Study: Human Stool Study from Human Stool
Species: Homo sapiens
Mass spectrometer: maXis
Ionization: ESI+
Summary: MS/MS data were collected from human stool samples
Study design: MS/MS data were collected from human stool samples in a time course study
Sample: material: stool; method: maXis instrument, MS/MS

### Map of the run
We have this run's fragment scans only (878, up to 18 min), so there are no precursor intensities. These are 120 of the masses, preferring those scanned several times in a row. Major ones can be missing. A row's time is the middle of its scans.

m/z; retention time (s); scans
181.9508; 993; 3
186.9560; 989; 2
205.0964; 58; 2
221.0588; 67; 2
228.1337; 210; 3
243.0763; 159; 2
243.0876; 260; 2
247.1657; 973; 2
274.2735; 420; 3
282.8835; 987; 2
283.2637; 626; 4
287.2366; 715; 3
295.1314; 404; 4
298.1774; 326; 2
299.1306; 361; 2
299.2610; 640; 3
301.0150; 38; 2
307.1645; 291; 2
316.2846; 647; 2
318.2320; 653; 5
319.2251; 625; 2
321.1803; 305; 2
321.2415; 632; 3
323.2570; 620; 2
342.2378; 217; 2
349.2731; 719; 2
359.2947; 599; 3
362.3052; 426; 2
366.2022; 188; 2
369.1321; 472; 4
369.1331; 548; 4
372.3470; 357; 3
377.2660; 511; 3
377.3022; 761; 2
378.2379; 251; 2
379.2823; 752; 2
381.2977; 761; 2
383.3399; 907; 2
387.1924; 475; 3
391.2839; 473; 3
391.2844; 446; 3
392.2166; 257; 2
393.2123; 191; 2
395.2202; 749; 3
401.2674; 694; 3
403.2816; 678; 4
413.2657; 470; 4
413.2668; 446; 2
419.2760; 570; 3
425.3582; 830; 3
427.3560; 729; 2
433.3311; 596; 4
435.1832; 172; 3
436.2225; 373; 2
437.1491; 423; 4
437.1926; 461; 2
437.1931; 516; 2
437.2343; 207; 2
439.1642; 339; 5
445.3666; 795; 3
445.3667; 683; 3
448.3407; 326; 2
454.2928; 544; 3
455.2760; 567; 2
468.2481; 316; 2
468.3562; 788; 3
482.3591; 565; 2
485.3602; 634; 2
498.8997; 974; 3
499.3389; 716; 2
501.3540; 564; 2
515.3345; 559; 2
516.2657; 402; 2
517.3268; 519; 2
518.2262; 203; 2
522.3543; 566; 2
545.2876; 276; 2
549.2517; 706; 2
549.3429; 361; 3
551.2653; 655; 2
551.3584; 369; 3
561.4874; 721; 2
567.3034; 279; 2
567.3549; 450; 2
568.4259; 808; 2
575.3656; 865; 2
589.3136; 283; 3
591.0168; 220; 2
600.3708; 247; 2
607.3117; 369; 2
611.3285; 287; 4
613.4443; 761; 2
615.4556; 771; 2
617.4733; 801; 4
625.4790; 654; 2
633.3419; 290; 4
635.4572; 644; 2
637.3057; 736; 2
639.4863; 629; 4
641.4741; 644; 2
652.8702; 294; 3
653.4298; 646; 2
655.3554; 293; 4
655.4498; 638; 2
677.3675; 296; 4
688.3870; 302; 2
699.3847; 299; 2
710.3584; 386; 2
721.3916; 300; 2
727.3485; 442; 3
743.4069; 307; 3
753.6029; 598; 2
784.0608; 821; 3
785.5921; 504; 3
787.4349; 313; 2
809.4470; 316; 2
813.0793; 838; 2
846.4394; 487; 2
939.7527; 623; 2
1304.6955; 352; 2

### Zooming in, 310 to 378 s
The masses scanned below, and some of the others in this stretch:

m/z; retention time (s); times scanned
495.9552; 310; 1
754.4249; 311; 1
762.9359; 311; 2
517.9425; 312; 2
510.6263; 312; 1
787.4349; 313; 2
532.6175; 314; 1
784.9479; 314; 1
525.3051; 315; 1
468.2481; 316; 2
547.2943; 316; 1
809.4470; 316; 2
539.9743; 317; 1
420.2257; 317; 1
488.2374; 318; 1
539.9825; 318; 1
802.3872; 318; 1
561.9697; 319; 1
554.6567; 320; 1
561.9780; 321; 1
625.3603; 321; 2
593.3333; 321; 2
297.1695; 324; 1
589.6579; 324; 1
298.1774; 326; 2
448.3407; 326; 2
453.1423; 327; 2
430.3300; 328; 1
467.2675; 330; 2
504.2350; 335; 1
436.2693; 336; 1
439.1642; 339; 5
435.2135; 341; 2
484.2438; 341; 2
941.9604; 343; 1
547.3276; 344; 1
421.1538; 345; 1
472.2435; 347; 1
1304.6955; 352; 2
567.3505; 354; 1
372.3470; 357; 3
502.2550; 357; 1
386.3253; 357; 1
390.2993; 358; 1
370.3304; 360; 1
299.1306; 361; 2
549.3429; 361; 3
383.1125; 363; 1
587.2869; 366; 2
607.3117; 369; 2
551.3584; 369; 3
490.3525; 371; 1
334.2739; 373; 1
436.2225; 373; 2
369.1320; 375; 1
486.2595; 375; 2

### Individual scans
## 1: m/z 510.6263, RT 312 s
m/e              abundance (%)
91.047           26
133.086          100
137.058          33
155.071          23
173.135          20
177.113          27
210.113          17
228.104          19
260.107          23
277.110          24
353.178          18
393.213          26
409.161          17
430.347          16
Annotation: No confident formula. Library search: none.

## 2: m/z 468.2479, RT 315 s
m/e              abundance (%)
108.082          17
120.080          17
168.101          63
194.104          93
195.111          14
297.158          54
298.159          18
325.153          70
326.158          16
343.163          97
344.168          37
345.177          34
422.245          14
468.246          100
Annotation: Losses from the precursor: CH2O2 to 422.245. By mass alone: 108.082 C7H10N+. No confident formula. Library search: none.

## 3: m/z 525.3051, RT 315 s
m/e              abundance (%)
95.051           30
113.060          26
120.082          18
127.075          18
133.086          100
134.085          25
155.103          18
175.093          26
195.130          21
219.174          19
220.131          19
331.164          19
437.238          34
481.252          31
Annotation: By mass alone: 120.082 C8H10N+. No confident formula. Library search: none.

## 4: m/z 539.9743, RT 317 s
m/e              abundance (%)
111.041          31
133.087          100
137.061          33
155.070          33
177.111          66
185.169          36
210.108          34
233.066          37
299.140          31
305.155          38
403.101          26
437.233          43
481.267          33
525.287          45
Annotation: Ion formula probably C10H17N5O13P3S+.

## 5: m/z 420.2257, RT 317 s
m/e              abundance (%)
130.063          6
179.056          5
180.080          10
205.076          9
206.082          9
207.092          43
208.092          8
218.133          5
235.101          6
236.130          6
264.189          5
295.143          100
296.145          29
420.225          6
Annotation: Ion formula probably C25H30N3O3+. This scan alone may not settle the call.

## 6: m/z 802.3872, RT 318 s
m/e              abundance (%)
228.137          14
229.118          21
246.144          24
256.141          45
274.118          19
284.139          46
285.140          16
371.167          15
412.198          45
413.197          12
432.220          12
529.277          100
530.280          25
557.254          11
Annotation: C40H52N9O9+; most likely C40H51N9O9 as [M+H]+. No structure assigned. Likely class: Carboxylic acids and derivatives.
Chance of each structure for C40H51N9O9 [M+H]+: CC(C)C(NC(=O)C(CCC(N)=O)NC(=O)C(Cc1c[nH]c2ccccc12)NC(=O)C1CCCN1C(=O)C(Cc1c[nH]c2ccccc12)NC(=O)C(N)CO)C(=O)O (in silico): 0.18; other: 0.82

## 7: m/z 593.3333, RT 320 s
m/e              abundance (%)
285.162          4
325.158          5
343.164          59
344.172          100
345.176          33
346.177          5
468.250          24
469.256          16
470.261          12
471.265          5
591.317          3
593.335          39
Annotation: C33H45N4O6+; most likely C33H44N4O6 as [M+H]+. No structure assigned.
Assigned peaks: 468.250 C26H34N3O5+; 469.256 C28H37O6+; 470.261 C30H34N2O3+•; 593.335 precursor
Chance of each structure for C33H44N4O6 [M+H]+: CCC1=C(C)C(=O)NC1CC1=NC(=Cc2[nH]c(CC3NC(=O)C(CC)C3C)c(C)c2CCC(=O)O)C(CCC(=O)O)=C1C (in silico): 0.12; CCC=C(C)C(Cc1[nH]c(C=C2N=C(CC3NC(=O)C(C)=C3CC)C(C)=C2CCC(=O)O)c(CCC(=O)O)c1C)NC=O: 0.04; other: 0.84

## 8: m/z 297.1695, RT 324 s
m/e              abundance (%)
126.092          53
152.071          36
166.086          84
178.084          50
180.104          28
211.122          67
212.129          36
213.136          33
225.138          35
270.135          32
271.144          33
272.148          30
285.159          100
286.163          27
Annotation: No confident formula. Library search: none.

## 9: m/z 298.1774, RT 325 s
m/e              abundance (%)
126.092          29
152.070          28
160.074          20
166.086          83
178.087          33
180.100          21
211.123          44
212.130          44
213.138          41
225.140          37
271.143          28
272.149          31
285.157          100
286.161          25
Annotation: No confident formula. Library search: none.

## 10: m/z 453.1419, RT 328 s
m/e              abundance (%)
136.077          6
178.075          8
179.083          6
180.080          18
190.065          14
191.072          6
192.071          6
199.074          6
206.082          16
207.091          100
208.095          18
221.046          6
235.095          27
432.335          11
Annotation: C22H22ClN6O3+; most likely C22H21ClN6O3 as [M+H]+. No structure assigned.

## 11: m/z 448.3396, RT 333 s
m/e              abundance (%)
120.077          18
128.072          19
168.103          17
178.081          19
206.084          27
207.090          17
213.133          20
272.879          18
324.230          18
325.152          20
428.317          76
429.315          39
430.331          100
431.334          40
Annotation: Ion formula probably C27H46NO4+. This scan alone may not settle the call. Much of the strong signal is not assigned to this ion.

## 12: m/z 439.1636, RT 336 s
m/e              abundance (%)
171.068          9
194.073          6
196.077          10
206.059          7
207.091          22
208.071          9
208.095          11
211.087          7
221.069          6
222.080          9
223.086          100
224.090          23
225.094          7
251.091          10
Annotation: C22H24ClN6O2+; most likely C22H23ClN6O2 as [M+H]+. No structure assigned. Likely class: Phenols.
Assigned peaks: 194.073 C11H13ClN+; 196.077 C13H10NO+; 211.087 C13H11N2O+; 222.080 C11H13ClN3+; 223.086 C14H11N2O+
Chance of each structure for C22H23ClN6O2 [M+H]+: CCCCc1nc(Cl)c(CO)n1Cc1ccc(-c2ccccc2-c2nn[nH]n2)cc1O (in silico): 0.11; CCCCc1nc(Cl)c(CO)n1Cc1ccc(-c2ccccc2-c2nnn(O)n2)cc1: 0.03; other: 0.86

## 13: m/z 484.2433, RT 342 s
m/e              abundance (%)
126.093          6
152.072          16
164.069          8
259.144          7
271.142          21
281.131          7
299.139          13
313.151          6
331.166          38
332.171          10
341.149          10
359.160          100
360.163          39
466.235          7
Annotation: Ion formula probably C26H34N3O6+.
Assigned peaks: 152.072 C8H10NO2+; 259.144 C15H19N2O2+; 271.142 C13H21NO5+•; 281.131 C17H17N2O2+; 299.139 C17H19N2O3+; 331.166 C18H23N2O4+; 341.149 C19H21N2O4+; 359.160 C19H23N2O5+; 466.235 C26H32N3O5+ (loss of H2O)

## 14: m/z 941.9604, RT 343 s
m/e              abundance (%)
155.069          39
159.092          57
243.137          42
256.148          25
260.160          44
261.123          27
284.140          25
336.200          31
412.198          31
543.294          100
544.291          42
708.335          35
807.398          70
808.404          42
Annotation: By mass alone: 159.092 C10H11N2+. No confident formula. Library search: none.

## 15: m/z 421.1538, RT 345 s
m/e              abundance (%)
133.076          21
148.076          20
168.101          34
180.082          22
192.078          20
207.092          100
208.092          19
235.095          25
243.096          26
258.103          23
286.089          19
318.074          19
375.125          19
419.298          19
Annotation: Tentatively Losartan Carboxaldehyde, CCCCc1nc(Cl)c(C=O)n1Cc1ccc(-c2ccccc2-c2nn[nH]n2)cc1 (C22H21ClN6O, [M+H]+).

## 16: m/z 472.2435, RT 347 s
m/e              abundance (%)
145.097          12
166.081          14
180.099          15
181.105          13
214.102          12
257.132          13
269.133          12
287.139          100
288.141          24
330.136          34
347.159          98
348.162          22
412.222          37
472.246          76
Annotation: C25H34N3O6+; most likely C25H33N3O6 as [M+H]+. No structure assigned.
Assigned peaks: 145.097 C6H13N2O2+; 180.099 C5H14N3O4+; 214.102 C5H16N3O6+; 257.132 C20H17+; 287.139 C16H19N2O3+; 330.136 C18H20NO5+; 347.159 C18H23N2O5+; 412.222 C23H30N3O4+ (loss of C2H4O2); 472.246 precursor

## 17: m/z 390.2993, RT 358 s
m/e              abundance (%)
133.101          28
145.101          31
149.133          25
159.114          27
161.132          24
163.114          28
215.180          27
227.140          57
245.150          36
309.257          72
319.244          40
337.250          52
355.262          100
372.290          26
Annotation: Ion formula C24H40NO3+; adduct and structure open. Likely class: Steroids and steroid derivatives.
Assigned peaks: 133.101 C10H13+; 145.101 C11H13+; 149.133 C11H17+; 161.132 C12H17+; 215.180 C16H23+; 309.257 C23H33+; 319.244 C24H31+; 355.262 C24H35O2+ (loss of H2O + NH3); 372.290 C24H38NO2+ (loss of H2O)

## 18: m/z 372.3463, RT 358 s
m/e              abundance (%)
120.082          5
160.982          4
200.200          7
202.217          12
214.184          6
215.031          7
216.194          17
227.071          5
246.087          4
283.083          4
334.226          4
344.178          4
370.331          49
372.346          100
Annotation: Ion formula probably C22H46NO3+.

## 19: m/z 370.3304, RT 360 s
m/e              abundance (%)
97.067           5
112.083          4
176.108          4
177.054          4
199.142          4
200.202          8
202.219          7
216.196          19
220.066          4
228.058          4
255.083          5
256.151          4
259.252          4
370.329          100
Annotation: Ranked ion formulas (unconfirmed): C22H44NO3+, score 0.29. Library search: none.

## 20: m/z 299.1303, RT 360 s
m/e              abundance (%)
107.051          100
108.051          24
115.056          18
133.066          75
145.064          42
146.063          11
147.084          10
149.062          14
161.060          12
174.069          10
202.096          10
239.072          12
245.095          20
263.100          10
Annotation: Ion formula probably C15H23O4S+. This scan alone may not settle the call.

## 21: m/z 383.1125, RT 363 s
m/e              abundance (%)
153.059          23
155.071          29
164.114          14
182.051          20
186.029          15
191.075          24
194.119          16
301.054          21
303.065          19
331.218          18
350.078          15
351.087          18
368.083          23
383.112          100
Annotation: Ion formula C21H19O7+; adduct and structure open. This scan alone may not settle the call. Much of the strong signal is not assigned to this ion.

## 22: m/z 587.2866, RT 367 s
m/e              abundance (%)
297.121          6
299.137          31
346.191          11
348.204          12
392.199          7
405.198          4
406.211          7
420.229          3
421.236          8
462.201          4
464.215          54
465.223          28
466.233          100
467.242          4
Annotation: C33H39N4O6+; most likely C33H38N4O6 as [M+H]+. No structure assigned. Likely class: Tetrapyrroles and derivatives.
Assigned peaks: 346.191 C22H24N3O+; 348.204 C19H28N2O4+•; 392.199 C23H26N3O3+; 466.233 C26H32N3O5+
Chance of each structure for C33H38N4O6 [M+H]+: C=CC1=C(C)C(Cc2[nH]c(C=c3[nH]c(=CC4=NC(=O)C(C)C4=CC)c(C)c3CCC(=O)O)c(CCC(=O)O)c2C)NC1=O: 0.22; other: 0.78

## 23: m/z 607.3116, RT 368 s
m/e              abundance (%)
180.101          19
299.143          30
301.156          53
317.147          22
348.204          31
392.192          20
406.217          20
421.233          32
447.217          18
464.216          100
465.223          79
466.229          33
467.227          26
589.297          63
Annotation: C33H43N4O7+; most likely C33H42N4O7 as [M+H]+. No structure assigned. Likely class: Tetrapyrroles and derivatives. This scan alone may not settle the call.
Assigned peaks: 299.143 C22H19O+; 301.156 C17H21N2O3+; 317.147 C12H21N4O6+; 348.204 C16H30NO7+; 406.217 C26H30O4+•; 421.233 C22H33N2O6+

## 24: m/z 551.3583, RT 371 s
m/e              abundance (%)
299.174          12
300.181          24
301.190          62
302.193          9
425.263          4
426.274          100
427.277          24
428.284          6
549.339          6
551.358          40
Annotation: Ion formula probably C32H47N4O4+.
Assigned peaks: 300.181 C13H24N4O4+•; 425.263 C29H33N2O+; 426.274 C25H36N3O3+; 551.358 precursor

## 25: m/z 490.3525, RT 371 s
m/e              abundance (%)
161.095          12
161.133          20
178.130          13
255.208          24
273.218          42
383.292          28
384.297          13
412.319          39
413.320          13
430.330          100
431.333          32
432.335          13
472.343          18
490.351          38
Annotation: Ion formula probably C29H48NO5+. This scan alone may not settle the call.

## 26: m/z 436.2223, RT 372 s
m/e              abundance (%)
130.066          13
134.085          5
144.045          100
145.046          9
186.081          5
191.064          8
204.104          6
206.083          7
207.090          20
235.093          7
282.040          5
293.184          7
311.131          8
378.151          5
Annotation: Ion formula probably C25H30N3O4+.
Assigned peaks: 130.066 C9H8N+; 144.045 C9H6NO+; 207.090 C11H13NO3+•

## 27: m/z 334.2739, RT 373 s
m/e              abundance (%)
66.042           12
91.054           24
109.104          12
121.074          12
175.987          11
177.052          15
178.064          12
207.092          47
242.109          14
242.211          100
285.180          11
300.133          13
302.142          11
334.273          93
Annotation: C21H36NO2+; most likely C21H35NO2 as [M+H]+. No structure assigned.

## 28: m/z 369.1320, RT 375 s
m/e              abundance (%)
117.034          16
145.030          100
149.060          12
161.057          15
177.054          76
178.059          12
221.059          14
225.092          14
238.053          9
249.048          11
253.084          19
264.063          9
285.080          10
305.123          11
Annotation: C21H21O6+; most likely C21H20O6 as [M+H]+. No structure assigned.
Assigned peaks: 117.034 C8H5O+; 145.030 C9H5O2+; 149.060 C9H9O2+; 177.054 C10H9O3+; 221.059 C15H9O2+; 225.092 C15H13O2+
Chance of each structure for C21H20O6 [M+H]+: curcumin, COc1cc(C=CC(=O)CC(=O)C=Cc2ccc(O)c(OC)c2)ccc1O: 0.11; COc1ccc(C=CC(=O)CC(=O)C=Cc2cccc(O)c2OC)cc1O: 0.07; COc1cc(C=CC(=O)C=C(O)C=Cc2ccc(O)c(CO)c2)ccc1O: 0.04; 1,7-bis(3-hydroxy-2-methoxyphenyl)hepta-1,6-diene-3,5-dione, COc1c(O)cccc1C=CC(=O)CC(=O)C=Cc1cccc(O)c1OC: 0.04; COc1ccc(C=CC(=O)CC(=O)C=Cc2cc(O)ccc2OC)cc1O: 0.04; other: 0.70

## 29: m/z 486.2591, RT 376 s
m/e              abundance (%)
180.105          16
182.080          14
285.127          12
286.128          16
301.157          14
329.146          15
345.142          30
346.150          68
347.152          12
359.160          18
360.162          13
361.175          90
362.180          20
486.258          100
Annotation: C26H36N3O6+; most likely C26H35N3O6 as [M+H]+. No structure assigned.
Assigned peaks: 286.128 C13H20NO6+; 301.157 C17H21N2O3+; 359.160 C19H23N2O5+; 360.162 C23H22NO3+; 361.175 C19H25N2O5+; 486.258 precursor

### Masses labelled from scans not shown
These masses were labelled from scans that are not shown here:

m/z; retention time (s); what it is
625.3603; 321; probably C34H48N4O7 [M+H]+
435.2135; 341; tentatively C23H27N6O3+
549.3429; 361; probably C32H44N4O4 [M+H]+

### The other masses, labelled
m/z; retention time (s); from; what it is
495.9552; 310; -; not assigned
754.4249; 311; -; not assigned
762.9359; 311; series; likely a PEG-type polymer or detergent, in a series 44.026 Da apart in neutral mass
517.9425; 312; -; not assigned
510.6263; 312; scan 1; not assigned
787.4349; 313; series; likely a PEG-type polymer or detergent, in a series 44.026 Da apart in neutral mass
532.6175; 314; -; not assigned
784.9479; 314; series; likely a PEG-type polymer or detergent, in a series 44.026 Da apart in neutral mass
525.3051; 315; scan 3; not assigned
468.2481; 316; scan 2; not assigned
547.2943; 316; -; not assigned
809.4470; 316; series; likely a PEG-type polymer or detergent, in a series 44.026 Da apart in neutral mass
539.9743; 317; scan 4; tentatively C10H17N5O13P3S+
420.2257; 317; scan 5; tentatively C25H30N3O3+
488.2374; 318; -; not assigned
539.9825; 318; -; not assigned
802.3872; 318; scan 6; probably C40H51N9O9 [M+H]+
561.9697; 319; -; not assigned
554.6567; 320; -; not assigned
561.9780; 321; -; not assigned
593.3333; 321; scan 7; probably C33H44N4O6 [M+H]+
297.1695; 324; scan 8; not assigned
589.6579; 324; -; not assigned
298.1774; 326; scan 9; not assigned
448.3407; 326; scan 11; tentatively C27H46NO4+ (the spectrum may be mixed)
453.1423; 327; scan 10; probably C22H21ClN6O3 [M+H]+
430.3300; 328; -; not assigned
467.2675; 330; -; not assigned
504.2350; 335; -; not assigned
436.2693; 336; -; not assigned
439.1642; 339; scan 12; probably C22H23ClN6O2 [M+H]+
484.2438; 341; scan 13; tentatively C26H34N3O6+
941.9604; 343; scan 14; not assigned
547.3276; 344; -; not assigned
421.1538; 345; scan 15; tentatively Losartan Carboxaldehyde, C22H21ClN6O [M+H]+
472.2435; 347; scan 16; probably C25H33N3O6 [M+H]+
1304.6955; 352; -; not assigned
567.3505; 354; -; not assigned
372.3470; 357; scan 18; tentatively C22H46NO3+
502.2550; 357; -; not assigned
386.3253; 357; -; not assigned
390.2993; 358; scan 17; C24H40NO3+
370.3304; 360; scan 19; not assigned
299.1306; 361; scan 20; tentatively C15H23O4S+
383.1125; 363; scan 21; probably C21H19O7+ (the spectrum may be mixed)
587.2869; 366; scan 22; probably C33H38N4O6 [M+H]+
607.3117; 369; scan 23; probably C33H42N4O7 [M+H]+
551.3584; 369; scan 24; tentatively C32H47N4O4+
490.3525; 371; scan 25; tentatively C29H48NO5+
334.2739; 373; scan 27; probably C21H35NO2 [M+H]+
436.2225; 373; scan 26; tentatively C25H30N3O4+
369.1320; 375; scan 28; probably C21H20O6 [M+H]+
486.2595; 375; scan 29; probably C26H35N3O6 [M+H]+